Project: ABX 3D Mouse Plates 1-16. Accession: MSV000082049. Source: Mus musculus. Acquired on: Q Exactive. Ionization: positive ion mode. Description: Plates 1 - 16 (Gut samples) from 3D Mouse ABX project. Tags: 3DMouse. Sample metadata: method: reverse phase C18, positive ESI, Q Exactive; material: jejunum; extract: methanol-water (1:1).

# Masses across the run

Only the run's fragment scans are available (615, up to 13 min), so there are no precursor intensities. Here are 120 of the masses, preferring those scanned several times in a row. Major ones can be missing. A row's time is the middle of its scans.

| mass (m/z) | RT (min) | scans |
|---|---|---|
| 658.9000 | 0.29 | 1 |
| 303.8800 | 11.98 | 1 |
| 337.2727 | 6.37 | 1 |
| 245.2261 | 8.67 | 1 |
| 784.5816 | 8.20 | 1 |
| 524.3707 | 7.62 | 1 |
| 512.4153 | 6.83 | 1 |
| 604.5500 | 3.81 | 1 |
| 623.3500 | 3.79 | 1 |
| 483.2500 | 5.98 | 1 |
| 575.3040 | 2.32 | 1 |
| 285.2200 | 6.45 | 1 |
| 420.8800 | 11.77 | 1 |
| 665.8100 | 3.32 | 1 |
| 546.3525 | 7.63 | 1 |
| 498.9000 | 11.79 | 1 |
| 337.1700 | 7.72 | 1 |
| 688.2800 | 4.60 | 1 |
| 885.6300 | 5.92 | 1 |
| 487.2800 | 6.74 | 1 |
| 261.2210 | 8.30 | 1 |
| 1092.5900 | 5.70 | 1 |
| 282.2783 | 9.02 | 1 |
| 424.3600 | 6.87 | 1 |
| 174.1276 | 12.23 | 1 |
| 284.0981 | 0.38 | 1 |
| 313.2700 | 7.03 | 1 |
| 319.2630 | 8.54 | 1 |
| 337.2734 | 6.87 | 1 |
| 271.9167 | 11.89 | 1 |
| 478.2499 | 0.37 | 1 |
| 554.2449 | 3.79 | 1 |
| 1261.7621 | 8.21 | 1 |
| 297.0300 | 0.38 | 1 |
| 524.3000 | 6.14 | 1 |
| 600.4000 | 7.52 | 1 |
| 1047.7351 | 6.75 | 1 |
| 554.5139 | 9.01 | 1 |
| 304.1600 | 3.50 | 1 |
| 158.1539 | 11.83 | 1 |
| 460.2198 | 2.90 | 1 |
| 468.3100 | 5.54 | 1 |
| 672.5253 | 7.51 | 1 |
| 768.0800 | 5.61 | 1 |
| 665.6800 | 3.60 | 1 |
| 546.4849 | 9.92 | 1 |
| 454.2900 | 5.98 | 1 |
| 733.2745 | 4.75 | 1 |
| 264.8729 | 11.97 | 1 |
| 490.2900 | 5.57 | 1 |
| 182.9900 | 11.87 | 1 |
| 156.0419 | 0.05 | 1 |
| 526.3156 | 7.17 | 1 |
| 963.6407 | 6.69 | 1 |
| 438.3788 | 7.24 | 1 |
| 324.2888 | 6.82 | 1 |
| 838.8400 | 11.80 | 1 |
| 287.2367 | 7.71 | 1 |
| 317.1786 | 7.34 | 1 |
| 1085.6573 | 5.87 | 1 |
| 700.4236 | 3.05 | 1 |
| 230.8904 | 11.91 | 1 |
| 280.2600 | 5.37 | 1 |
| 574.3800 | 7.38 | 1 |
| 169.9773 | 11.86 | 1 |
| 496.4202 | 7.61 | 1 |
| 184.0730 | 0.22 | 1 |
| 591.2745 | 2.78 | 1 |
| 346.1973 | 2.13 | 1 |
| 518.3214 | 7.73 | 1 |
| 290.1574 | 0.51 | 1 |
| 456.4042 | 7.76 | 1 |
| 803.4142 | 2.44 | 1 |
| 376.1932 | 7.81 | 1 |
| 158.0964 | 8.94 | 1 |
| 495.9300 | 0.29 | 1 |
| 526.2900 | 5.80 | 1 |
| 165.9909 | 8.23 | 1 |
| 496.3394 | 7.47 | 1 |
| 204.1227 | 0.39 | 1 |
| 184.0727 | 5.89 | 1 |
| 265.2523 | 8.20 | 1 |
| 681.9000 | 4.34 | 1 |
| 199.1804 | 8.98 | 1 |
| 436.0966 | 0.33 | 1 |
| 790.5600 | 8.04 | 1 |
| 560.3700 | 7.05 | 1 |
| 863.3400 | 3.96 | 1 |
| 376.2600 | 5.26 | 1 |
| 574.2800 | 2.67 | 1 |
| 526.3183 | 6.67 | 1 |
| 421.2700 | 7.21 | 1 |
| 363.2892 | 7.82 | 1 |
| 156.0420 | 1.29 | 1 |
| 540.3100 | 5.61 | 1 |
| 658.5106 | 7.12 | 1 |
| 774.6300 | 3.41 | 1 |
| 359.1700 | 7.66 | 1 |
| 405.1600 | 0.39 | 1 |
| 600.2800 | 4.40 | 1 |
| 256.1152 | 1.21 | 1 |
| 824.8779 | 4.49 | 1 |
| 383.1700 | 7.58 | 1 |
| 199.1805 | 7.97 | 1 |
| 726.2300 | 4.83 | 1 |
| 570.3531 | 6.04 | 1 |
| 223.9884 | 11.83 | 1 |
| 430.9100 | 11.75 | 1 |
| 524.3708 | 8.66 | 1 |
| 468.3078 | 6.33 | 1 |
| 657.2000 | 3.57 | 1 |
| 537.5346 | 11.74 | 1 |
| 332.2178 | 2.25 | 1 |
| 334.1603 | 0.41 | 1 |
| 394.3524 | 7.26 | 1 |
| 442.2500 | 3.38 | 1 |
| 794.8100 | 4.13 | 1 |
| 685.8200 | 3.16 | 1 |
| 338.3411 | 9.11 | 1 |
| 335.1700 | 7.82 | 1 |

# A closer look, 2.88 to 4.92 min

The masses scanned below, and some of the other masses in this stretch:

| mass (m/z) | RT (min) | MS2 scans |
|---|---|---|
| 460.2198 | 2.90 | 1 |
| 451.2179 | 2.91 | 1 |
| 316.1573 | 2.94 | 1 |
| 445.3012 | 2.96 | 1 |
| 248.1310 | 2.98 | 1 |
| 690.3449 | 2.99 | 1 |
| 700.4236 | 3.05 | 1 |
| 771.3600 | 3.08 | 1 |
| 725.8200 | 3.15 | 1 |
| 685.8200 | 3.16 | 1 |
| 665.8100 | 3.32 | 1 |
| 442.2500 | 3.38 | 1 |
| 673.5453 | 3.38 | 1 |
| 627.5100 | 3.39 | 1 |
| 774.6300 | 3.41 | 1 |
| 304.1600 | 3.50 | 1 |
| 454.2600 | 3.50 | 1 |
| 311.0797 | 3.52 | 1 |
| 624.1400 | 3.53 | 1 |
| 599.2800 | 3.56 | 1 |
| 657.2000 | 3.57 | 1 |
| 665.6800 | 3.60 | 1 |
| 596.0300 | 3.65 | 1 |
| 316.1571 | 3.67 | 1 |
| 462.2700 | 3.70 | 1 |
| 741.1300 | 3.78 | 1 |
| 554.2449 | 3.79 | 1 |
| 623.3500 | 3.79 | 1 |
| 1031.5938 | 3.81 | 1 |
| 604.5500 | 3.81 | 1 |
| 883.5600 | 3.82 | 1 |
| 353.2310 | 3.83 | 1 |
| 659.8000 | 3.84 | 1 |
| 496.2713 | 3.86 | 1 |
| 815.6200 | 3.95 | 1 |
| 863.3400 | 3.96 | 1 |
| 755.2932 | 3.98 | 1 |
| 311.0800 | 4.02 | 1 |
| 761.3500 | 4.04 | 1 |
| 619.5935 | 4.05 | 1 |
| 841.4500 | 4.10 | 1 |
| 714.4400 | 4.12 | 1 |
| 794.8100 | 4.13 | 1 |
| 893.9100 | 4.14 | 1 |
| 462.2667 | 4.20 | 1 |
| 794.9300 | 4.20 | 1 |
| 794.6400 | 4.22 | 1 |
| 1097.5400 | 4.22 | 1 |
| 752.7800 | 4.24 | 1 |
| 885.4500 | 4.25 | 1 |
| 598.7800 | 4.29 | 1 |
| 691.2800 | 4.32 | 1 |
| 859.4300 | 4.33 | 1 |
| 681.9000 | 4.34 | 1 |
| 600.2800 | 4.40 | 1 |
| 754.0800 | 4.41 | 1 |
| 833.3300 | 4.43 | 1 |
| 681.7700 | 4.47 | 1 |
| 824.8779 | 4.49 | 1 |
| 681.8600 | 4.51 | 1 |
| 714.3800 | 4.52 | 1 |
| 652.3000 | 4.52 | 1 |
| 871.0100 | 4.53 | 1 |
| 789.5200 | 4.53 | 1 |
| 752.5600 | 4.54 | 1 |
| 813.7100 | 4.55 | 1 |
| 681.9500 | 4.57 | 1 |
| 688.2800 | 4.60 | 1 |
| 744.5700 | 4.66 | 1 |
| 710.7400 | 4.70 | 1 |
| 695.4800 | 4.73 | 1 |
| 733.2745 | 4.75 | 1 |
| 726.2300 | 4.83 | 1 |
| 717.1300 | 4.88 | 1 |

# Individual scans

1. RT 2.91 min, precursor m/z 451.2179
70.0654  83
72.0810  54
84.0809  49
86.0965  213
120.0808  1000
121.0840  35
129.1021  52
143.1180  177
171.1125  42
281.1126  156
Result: C21H31N4O7+; most likely C21H30N4O7 as [M+H]+. No structure assigned. (p = 0.99). Class: Polypeptides.
Peak assignments:
  70.0654: C4H8N+
  72.0810: C4H10N+
  84.0809: C5H10N+
  86.0965: C5H12N+
  120.0808: C8H10N+
  129.1021: C6H13N2O+
  143.1180: C7H15N2O+
  171.1125: C8H15N2O2+
  281.1126: C13H17N2O5+

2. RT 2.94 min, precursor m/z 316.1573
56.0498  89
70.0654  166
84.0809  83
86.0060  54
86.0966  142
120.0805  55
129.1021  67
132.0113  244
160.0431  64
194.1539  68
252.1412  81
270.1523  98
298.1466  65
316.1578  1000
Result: Tentative composition C15H26NO4S+. (p = 0.76).
Peak assignments:
  56.0498: C3H6N+
  70.0654: C4H8N+
  84.0809: C5H10N+
  86.0060: C3H4NS+
  86.0966: C5H12N+
  120.0805: C8H10N+
  132.0113: C4H6NO2S+
  160.0431: C6H10NO2S+
  194.1539: C12H20NO+
  252.1412: C14H22NOS+ (loss of CH2O2 + H2O)
  270.1523: C14H24NO2S+ (loss of CH2O2)
  298.1466: C15H24NO3S+ (loss of H2O)
  316.1578: C15H26NO4S+ precursor

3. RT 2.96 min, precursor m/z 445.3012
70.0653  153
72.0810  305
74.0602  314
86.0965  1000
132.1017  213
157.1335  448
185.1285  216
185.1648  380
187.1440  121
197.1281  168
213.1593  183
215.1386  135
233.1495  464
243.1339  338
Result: C21H41N4O6+; most likely C21H40N4O6 as [M+H]+. No structure assigned. (p = 0.96).
Peak assignments:
  70.0653: C4H8N+
  72.0810: C4H10N+
  74.0602: C3H8NO+
  86.0965: C5H12N+
  132.1017: C6H14NO2+
  157.1335: C8H17N2O+
  185.1285: C9H17N2O2+
  185.1648: C10H21N2O+
  187.1440: C9H19N2O2+
  197.1281: C10H17N2O2+
  213.1593: C11H21N2O2+
  215.1386: C10H19N2O3+
  233.1495: C10H21N2O4+
  243.1339: C11H19N2O4+

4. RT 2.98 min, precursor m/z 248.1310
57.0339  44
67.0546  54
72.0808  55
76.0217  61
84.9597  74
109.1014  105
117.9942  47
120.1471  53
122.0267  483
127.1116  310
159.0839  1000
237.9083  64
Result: C11H22NO3S+; most likely C11H21NO3S as [M+H]+. No structure assigned. (p = 0.99). Class: Carboxylic acids and derivatives.
Peak assignments:
  57.0339: C3H5O+
  67.0546: C5H7+
  72.0808: C4H10N+
  76.0217: C2H6NS+
  109.1014: C8H13+
  122.0267: C3H8NO2S+
  127.1116: C8H15O+
  159.0839: C8H15OS+ (loss of C3H7NO2)
Structure candidates for C11H21NO3S [M+H]+, most likely first:
  0.10 CCCCCC(=O)CCSCC(N)C(=O)O (in silico)
  0.90 not listed

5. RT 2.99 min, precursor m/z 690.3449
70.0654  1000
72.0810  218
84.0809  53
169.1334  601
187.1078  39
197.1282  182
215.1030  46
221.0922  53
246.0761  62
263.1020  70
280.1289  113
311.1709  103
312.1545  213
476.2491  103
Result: C32H48N7O10+; most likely C32H47N7O10 as [M+H]+. No structure assigned. (p = 0.96).
Peak assignments:
  70.0654: C4H8N+
  72.0810: C4H10N+
  84.0809: C5H10N+
  169.1334: C9H17N2O+
  197.1282: C10H17N2O2+
  221.0922: C11H13N2O3+
  246.0761: C13H12NO4+
  263.1020: C13H15N2O4+
  280.1289: C13H18N3O4+
  312.1545: C14H22N3O5+
Structure candidates for C32H47N7O10 [M+H]+, most likely first:
  0.21 CC(C)C(N)C(=O)NC(CC(=O)O)C(=O)N1CCCC1C(=O)NC(C(=O)NC(CC(N)=O)C(=O)NC(Cc1ccccc1)C(=O)O)C(C)C (in silico)
  0.79 not listed

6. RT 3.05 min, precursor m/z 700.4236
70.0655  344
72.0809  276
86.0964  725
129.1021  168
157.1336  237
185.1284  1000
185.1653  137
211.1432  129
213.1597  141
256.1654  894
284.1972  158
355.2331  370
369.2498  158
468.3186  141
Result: C32H58N7O10+; most likely C32H57N7O10 as [M+H]+. No structure assigned. (p = 0.93).
Peak assignments:
  70.0655: C4H8N+
  72.0809: C4H10N+
  86.0964: C5H12N+
  129.1021: C6H13N2O+
  157.1336: C8H17N2O+
  185.1284: C9H17N2O2+
  185.1653: C10H21N2O+
  211.1432: C11H19N2O2+
  213.1597: C11H21N2O2+
  256.1654: C12H22N3O3+
  284.1972: C14H26N3O3+

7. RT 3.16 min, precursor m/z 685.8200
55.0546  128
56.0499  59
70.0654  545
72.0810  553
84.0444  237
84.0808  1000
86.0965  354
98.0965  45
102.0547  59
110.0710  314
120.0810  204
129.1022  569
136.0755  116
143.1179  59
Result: Low-mass fragments fit 143.1179 C7H15N2O+, 129.1022 C6H13N2O+, 120.0810 C8H10N+, 110.0710 C5H8N3+, 102.0547 C4H8NO2+, 86.0965 C5H12N+, 84.0808 C5H10N+, 84.0444 C4H6NO+, 72.0810 C4H10N+, 70.0654 C4H8N+, 56.0499 C3H6N+, 55.0546 C4H7+. Formula: undetermined. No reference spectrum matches.

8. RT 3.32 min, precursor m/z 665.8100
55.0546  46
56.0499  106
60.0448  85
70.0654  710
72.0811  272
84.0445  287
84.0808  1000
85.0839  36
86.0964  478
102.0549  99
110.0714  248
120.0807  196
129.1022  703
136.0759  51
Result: Low-mass fragments fit 136.0759 C8H10NO+, 129.1022 C6H13N2O+, 120.0807 C8H10N+, 110.0714 C5H8N3+, 102.0549 C4H8NO2+, 86.0964 C5H12N+, 84.0808 C5H10N+, 84.0445 C4H6NO+, 72.0811 C4H10N+, 70.0654 C4H8N+, 60.0448 C2H6NO+, 56.0499 C3H6N+. Formula: undetermined. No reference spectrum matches.

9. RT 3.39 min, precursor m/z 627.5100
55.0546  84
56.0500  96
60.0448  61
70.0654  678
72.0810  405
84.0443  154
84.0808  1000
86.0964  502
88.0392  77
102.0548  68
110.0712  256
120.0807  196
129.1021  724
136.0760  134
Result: Low-mass fragments fit 136.0760 C8H10NO+, 129.1021 C6H13N2O+, 120.0807 C8H10N+, 110.0712 C5H8N3+, 102.0548 C4H8NO2+, 88.0392 C3H6NO2+, 86.0964 C5H12N+, 84.0808 C5H10N+, 84.0443 C4H6NO+, 72.0810 C4H10N+, 70.0654 C4H8N+, 60.0448 C2H6NO+, 56.0500 C3H6N+, 55.0546 C4H7+. Candidate ion formulas, none certain: C39H67N2O4+, score 0.18. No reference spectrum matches.

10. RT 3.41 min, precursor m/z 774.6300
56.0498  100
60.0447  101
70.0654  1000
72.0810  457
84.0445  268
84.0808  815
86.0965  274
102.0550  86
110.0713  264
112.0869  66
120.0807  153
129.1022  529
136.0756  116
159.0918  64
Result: Low-mass fragments fit 159.0918 C10H11N2+, 136.0756 C8H10NO+, 129.1022 C6H13N2O+, 120.0807 C8H10N+, 112.0869 C5H10N3+, 110.0713 C5H8N3+, 102.0550 C4H8NO2+, 86.0965 C5H12N+, 84.0808 C5H10N+, 84.0445 C4H6NO+, 72.0810 C4H10N+, 70.0654 C4H8N+, 60.0447 C2H6NO+, 56.0498 C3H6N+. Formula: undetermined. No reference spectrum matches.

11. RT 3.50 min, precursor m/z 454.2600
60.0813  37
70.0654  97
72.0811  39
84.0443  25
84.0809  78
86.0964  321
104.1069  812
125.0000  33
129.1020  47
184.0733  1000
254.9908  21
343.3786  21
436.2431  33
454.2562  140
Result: Low-mass fragments fit 104.1069 C5H14NO+, 86.0964 C5H12N+, 84.0809 C5H10N+, 70.0654 C4H8N+. Formula: undetermined. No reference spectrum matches.

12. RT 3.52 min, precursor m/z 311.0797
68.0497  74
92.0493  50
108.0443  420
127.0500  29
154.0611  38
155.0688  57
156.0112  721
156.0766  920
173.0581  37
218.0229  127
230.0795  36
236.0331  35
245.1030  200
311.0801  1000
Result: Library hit: Sulfadimethoxine; C12H14N4O4S; [M+H]+; COc1cc(NS(=O)(=O)c2ccc(N)cc2)nc(OC)n1. Alternative with the same formula: Sulfadoxine (COc1ncnc(NS(=O)(=O)c2ccc(N)cc2)c1OC). (Benzenoids / Benzene and substituted derivatives).
Peak assignments:
  92.0493: C6H6N+
  108.0443: C6H6NO+
  127.0500: C5H7N2O2+
  154.0611: C6H8N3O2+
  156.0112: C6H6NO2S+
  156.0766: C6H10N3O2+
  218.0229: C6H8N3O4S+ (loss of C6H7N)
  245.1030: C12H13N4O2+ (loss of H2O2S)
  311.0801: C12H15N4O4S+ precursor

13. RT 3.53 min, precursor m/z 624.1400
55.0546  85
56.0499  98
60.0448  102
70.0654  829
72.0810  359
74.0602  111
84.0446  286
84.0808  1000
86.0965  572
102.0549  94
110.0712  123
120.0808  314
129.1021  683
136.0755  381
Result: Low-mass fragments fit 136.0755 C8H10NO+, 129.1021 C6H13N2O+, 120.0808 C8H10N+, 110.0712 C5H8N3+, 102.0549 C4H8NO2+, 86.0965 C5H12N+, 84.0808 C5H10N+, 84.0446 C4H6NO+, 74.0602 C3H8NO+, 72.0810 C4H10N+, 70.0654 C4H8N+, 60.0448 C2H6NO+, 56.0499 C3H6N+, 55.0546 C4H7+. Formula: undetermined. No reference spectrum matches.

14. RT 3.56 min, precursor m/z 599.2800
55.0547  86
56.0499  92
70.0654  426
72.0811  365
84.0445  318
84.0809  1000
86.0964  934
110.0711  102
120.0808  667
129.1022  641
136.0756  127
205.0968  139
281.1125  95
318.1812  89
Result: Low-mass fragments fit 136.0756 C8H10NO+, 129.1022 C6H13N2O+, 120.0808 C8H10N+, 110.0711 C5H8N3+, 86.0964 C5H12N+, 84.0809 C5H10N+, 84.0445 C4H6NO+, 72.0811 C4H10N+, 70.0654 C4H8N+, 56.0499 C3H6N+, 55.0547 C4H7+. Candidate ion formulas, none certain: C28H43N2O12+, score 0.22. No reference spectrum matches.

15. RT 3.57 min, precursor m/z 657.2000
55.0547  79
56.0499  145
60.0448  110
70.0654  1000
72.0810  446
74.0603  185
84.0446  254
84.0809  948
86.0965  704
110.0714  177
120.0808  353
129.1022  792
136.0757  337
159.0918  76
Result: Low-mass fragments fit 159.0918 C10H11N2+, 136.0757 C8H10NO+, 129.1022 C6H13N2O+, 120.0808 C8H10N+, 110.0714 C5H8N3+, 86.0965 C5H12N+, 84.0809 C5H10N+, 84.0446 C4H6NO+, 74.0603 C3H8NO+, 72.0810 C4H10N+, 70.0654 C4H8N+, 60.0448 C2H6NO+, 56.0499 C3H6N+, 55.0547 C4H7+. Candidate ion formulas, none certain: C25H33N6O15+, score 0.17. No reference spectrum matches.

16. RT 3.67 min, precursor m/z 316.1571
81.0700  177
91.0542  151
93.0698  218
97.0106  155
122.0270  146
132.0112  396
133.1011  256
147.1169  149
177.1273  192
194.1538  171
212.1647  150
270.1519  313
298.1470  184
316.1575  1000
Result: C15H26NO4S+; most likely C15H25NO4S as [M+H]+. No structure assigned. (p = 0.79).
Peak assignments:
  81.0700: C6H9+
  91.0542: C7H7+
  93.0698: C7H9+
  97.0106: C5H5S+
  122.0270: C3H8NO2S+
  132.0112: C4H6NO2S+
  133.1011: C10H13+
  147.1169: C11H15+
  177.1273: C12H17O+
  194.1538: C12H20NO+
  212.1647: C12H22NO2+
  270.1519: C14H24NO2S+ (loss of CH2O2)
  298.1470: C15H24NO3S+ (loss of H2O)
  316.1575: C15H26NO4S+ precursor
Structure candidates for C15H25NO4S [M+H]+, most likely first:
  0.11 O=C(O)CCCCCCC=CCCC1NC(C(=O)O)CS1 (in silico)
  0.89 not listed

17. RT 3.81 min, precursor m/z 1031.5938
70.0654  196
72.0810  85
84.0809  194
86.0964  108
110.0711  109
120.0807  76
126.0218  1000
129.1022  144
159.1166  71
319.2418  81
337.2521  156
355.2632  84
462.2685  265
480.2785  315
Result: The ion is C52H91N2O14S2+. (p = 0.99).
Peak assignments:
  70.0654: C4H8N+
  72.0810: C4H10N+
  84.0809: C5H10N+
  86.0964: C5H12N+
  120.0807: C8H10N+
  126.0218: C2H8NO3S+
  129.1022: C6H13N2O+
  159.1166: C12H15+
  355.2632: C24H35O2+

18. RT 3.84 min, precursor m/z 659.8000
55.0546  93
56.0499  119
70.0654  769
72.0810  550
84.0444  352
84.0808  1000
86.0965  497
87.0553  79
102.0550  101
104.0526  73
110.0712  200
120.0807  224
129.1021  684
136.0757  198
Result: Low-mass fragments fit 136.0757 C8H10NO+, 129.1021 C6H13N2O+, 120.0807 C8H10N+, 110.0712 C5H8N3+, 102.0550 C4H8NO2+, 87.0553 C3H7N2O+, 86.0965 C5H12N+, 84.0808 C5H10N+, 84.0444 C4H6NO+, 72.0810 C4H10N+, 70.0654 C4H8N+, 56.0499 C3H6N+, 55.0546 C4H7+. Formula: undetermined. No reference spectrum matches.

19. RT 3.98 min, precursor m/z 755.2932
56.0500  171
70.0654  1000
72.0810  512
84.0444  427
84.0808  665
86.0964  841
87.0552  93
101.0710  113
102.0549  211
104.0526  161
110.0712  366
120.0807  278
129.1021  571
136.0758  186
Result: Ion C30H52N4O14PS+; neutral C30H51N4O14PS, RDBE 8; structure open.
Peak assignments:
  56.0500: C3H6N+
  70.0654: C4H8N+
  72.0810: C4H10N+
  84.0444: C4H6NO+
  84.0808: C5H10N+
  86.0964: C5H12N+
  87.0552: C3H7N2O+
  101.0710: C4H9N2O+
  102.0549: C4H8NO2+
  104.0526: C4H10NS+
  110.0712: C5H8N3+
  120.0807: C8H10N+
  129.1021: C6H13N2O+
  136.0758: C8H10NO+

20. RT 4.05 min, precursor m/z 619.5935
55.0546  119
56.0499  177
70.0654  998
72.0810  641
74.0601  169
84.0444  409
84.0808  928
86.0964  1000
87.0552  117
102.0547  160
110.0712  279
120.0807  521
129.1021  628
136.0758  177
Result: Low-mass fragments fit 136.0758 C8H10NO+, 129.1021 C6H13N2O+, 120.0807 C8H10N+, 110.0712 C5H8N3+, 102.0547 C4H8NO2+, 87.0552 C3H7N2O+, 86.0964 C5H12N+, 84.0808 C5H10N+, 84.0444 C4H6NO+, 74.0601 C3H8NO+, 72.0810 C4H10N+, 70.0654 C4H8N+, 56.0499 C3H6N+, 55.0546 C4H7+. Candidate ion formulas, none certain: C43H75N2+, score 0.08. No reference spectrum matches.

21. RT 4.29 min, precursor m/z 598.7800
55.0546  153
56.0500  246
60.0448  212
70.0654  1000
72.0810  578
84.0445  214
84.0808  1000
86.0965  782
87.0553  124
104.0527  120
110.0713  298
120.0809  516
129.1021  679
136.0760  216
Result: Low-mass fragments fit 136.0760 C8H10NO+, 129.1021 C6H13N2O+, 120.0809 C8H10N+, 110.0713 C5H8N3+, 87.0553 C3H7N2O+, 86.0965 C5H12N+, 84.0808 C5H10N+, 84.0445 C4H6NO+, 72.0810 C4H10N+, 70.0654 C4H8N+, 60.0448 C2H6NO+, 56.0500 C3H6N+, 55.0546 C4H7+. Formula: undetermined. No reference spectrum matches.

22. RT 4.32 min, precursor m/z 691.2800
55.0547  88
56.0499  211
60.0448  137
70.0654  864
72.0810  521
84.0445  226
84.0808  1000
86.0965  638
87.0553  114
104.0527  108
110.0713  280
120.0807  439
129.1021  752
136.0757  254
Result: Low-mass fragments fit 136.0757 C8H10NO+, 129.1021 C6H13N2O+, 120.0807 C8H10N+, 110.0713 C5H8N3+, 87.0553 C3H7N2O+, 86.0965 C5H12N+, 84.0808 C5H10N+, 84.0445 C4H6NO+, 72.0810 C4H10N+, 70.0654 C4H8N+, 60.0448 C2H6NO+, 56.0499 C3H6N+, 55.0547 C4H7+. Formula: undetermined. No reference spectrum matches.

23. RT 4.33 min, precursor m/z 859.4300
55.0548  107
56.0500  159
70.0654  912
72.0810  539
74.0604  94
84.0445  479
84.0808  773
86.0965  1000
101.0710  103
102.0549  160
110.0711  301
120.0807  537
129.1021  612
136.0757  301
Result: Low-mass fragments fit 136.0757 C8H10NO+, 129.1021 C6H13N2O+, 120.0807 C8H10N+, 110.0711 C5H8N3+, 102.0549 C4H8NO2+, 101.0710 C4H9N2O+, 86.0965 C5H12N+, 84.0808 C5H10N+, 84.0445 C4H6NO+, 74.0604 C3H8NO+, 72.0810 C4H10N+, 70.0654 C4H8N+, 56.0500 C3H6N+, 55.0548 C4H7+. Formula: undetermined. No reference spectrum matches.

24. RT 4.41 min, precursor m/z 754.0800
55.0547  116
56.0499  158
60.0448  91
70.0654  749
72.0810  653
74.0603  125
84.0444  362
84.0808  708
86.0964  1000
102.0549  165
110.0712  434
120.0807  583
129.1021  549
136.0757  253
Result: Low-mass fragments fit 136.0757 C8H10NO+, 129.1021 C6H13N2O+, 120.0807 C8H10N+, 110.0712 C5H8N3+, 102.0549 C4H8NO2+, 86.0964 C5H12N+, 84.0808 C5H10N+, 84.0444 C4H6NO+, 74.0603 C3H8NO+, 72.0810 C4H10N+, 70.0654 C4H8N+, 60.0448 C2H6NO+, 56.0499 C3H6N+, 55.0547 C4H7+. Formula: undetermined. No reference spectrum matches.

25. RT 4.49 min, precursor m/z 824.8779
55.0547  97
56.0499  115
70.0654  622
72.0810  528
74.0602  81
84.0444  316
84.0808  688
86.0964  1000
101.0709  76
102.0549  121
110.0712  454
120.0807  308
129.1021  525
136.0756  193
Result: Low-mass fragments fit 136.0756 C8H10NO+, 129.1021 C6H13N2O+, 120.0807 C8H10N+, 110.0712 C5H8N3+, 102.0549 C4H8NO2+, 101.0709 C4H9N2O+, 86.0964 C5H12N+, 84.0808 C5H10N+, 84.0444 C4H6NO+, 74.0602 C3H8NO+, 72.0810 C4H10N+, 70.0654 C4H8N+, 56.0499 C3H6N+, 55.0547 C4H7+. Formula: undetermined. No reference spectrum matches.

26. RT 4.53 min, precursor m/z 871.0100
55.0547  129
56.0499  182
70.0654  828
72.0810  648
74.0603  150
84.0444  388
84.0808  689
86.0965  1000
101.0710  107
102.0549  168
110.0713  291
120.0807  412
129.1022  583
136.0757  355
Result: Low-mass fragments fit 136.0757 C8H10NO+, 129.1022 C6H13N2O+, 120.0807 C8H10N+, 110.0713 C5H8N3+, 102.0549 C4H8NO2+, 101.0710 C4H9N2O+, 86.0965 C5H12N+, 84.0808 C5H10N+, 84.0444 C4H6NO+, 74.0603 C3H8NO+, 72.0810 C4H10N+, 70.0654 C4H8N+, 56.0499 C3H6N+, 55.0547 C4H7+. Formula: undetermined. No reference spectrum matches.

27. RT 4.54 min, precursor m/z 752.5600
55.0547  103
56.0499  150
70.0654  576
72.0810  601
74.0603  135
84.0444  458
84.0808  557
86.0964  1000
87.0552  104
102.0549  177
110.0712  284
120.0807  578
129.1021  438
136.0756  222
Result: Low-mass fragments fit 136.0756 C8H10NO+, 129.1021 C6H13N2O+, 120.0807 C8H10N+, 110.0712 C5H8N3+, 102.0549 C4H8NO2+, 87.0552 C3H7N2O+, 86.0964 C5H12N+, 84.0808 C5H10N+, 84.0444 C4H6NO+, 74.0603 C3H8NO+, 72.0810 C4H10N+, 70.0654 C4H8N+, 56.0499 C3H6N+, 55.0547 C4H7+. Formula: undetermined. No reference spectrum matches.

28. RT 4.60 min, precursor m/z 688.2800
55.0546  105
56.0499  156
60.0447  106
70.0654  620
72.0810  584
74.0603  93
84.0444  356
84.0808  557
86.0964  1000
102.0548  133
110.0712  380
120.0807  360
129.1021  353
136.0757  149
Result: Low-mass fragments fit 136.0757 C8H10NO+, 129.1021 C6H13N2O+, 120.0807 C8H10N+, 110.0712 C5H8N3+, 102.0548 C4H8NO2+, 86.0964 C5H12N+, 84.0808 C5H10N+, 84.0444 C4H6NO+, 74.0603 C3H8NO+, 72.0810 C4H10N+, 70.0654 C4H8N+, 60.0447 C2H6NO+, 56.0499 C3H6N+, 55.0546 C4H7+. Formula: undetermined. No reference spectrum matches.

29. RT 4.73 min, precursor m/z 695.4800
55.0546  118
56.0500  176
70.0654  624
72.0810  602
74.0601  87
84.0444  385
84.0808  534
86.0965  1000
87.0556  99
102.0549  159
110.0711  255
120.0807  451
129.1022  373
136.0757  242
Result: Low-mass fragments fit 136.0757 C8H10NO+, 129.1022 C6H13N2O+, 120.0807 C8H10N+, 110.0711 C5H8N3+, 102.0549 C4H8NO2+, 87.0556 C3H7N2O+, 86.0965 C5H12N+, 84.0808 C5H10N+, 84.0444 C4H6NO+, 74.0601 C3H8NO+, 72.0810 C4H10N+, 70.0654 C4H8N+, 56.0500 C3H6N+, 55.0546 C4H7+. Formula: undetermined. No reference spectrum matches.

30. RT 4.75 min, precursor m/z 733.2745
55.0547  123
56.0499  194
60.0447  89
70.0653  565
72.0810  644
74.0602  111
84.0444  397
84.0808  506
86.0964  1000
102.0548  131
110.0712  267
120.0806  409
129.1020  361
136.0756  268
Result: Low-mass fragments fit 136.0756 C8H10NO+, 129.1020 C6H13N2O+, 120.0806 C8H10N+, 110.0712 C5H8N3+, 102.0548 C4H8NO2+, 86.0964 C5H12N+, 84.0808 C5H10N+, 84.0444 C4H6NO+, 74.0602 C3H8NO+, 72.0810 C4H10N+, 70.0653 C4H8N+, 60.0447 C2H6NO+, 56.0499 C3H6N+, 55.0547 C4H7+. Candidate ion formulas, none certain: C42H41N2O10+, score 0.09. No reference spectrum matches.

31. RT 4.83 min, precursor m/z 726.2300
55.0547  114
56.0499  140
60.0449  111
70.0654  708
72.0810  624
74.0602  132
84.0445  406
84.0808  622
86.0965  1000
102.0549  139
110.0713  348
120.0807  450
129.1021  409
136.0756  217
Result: Low-mass fragments fit 136.0756 C8H10NO+, 129.1021 C6H13N2O+, 120.0807 C8H10N+, 110.0713 C5H8N3+, 102.0549 C4H8NO2+, 86.0965 C5H12N+, 84.0808 C5H10N+, 84.0445 C4H6NO+, 74.0602 C3H8NO+, 72.0810 C4H10N+, 70.0654 C4H8N+, 60.0449 C2H6NO+, 56.0499 C3H6N+, 55.0547 C4H7+. Candidate ion formulas, none certain: C26H40N5O19+, score 0.13. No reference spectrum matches.

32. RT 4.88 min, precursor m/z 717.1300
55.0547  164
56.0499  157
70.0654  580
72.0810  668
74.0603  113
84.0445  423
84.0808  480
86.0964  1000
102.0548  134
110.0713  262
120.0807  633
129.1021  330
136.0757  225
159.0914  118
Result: Low-mass fragments fit 159.0914 C10H11N2+, 136.0757 C8H10NO+, 129.1021 C6H13N2O+, 120.0807 C8H10N+, 110.0713 C5H8N3+, 102.0548 C4H8NO2+, 86.0964 C5H12N+, 84.0808 C5H10N+, 84.0445 C4H6NO+, 74.0603 C3H8NO+, 72.0810 C4H10N+, 70.0654 C4H8N+, 56.0499 C3H6N+, 55.0547 C4H7+. Formula: undetermined. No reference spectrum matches.

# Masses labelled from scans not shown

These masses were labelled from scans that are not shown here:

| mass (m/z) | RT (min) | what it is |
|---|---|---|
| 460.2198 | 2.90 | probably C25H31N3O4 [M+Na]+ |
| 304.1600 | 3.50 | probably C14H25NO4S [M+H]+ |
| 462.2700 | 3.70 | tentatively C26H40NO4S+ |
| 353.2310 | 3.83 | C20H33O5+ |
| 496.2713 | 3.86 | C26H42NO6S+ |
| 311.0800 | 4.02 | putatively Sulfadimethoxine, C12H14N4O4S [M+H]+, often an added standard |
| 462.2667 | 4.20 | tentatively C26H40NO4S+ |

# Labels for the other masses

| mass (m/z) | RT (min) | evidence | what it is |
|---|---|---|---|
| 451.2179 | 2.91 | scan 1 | probably C21H30N4O7 [M+H]+ |
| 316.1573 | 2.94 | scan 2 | tentatively C15H26NO4S+ |
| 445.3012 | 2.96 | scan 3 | probably C21H40N4O6 [M+H]+ |
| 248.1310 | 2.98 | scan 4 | probably C11H21NO3S [M+H]+ |
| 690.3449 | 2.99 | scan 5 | probably C32H47N7O10 [M+H]+ |
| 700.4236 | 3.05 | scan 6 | probably C32H57N7O10 [M+H]+ |
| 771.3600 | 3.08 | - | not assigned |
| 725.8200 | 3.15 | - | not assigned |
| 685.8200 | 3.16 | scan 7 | not assigned |
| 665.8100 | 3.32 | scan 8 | not assigned |
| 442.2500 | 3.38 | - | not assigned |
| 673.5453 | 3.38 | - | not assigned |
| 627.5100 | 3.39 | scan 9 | not assigned |
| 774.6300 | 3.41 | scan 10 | not assigned |
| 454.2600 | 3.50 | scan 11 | not assigned |
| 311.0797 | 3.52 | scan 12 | putatively Sulfadimethoxine or an isomer, C12H14N4O4S [M+H]+, often an added standard |
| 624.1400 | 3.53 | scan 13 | not assigned |
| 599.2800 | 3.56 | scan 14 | not assigned |
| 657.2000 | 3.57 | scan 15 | not assigned |
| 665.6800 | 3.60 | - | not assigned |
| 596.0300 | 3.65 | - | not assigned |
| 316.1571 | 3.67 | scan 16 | probably C15H25NO4S [M+H]+ |
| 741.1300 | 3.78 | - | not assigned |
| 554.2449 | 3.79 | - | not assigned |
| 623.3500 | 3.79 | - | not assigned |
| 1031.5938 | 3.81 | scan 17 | C52H91N2O14S2+ |
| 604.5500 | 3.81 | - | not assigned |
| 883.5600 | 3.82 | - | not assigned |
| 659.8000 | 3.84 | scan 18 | not assigned |
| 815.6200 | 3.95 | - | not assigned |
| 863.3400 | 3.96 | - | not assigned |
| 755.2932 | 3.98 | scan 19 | C30H52N4O14PS+ |
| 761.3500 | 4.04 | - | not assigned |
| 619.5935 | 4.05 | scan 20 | not assigned |
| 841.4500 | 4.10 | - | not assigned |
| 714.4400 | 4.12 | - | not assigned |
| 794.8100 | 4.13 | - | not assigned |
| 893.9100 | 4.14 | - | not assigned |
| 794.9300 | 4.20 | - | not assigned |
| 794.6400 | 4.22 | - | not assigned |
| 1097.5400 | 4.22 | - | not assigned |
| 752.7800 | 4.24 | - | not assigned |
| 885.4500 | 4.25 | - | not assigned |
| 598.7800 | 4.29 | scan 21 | not assigned |
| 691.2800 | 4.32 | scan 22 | not assigned |
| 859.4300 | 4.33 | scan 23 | not assigned |
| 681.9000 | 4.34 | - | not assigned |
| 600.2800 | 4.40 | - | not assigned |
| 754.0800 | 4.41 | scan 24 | not assigned |
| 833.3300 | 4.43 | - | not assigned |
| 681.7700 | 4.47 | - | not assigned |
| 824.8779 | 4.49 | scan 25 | not assigned |
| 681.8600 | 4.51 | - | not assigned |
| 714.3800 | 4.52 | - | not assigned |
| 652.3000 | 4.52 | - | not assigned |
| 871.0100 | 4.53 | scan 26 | not assigned |
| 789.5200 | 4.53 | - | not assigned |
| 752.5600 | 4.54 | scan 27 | not assigned |
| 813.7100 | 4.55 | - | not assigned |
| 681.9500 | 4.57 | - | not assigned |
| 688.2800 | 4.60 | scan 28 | not assigned |
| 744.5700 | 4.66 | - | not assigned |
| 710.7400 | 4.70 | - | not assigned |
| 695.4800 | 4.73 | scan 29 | not assigned |
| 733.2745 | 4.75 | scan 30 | not assigned |
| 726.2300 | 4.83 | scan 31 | not assigned |
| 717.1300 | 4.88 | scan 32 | not assigned |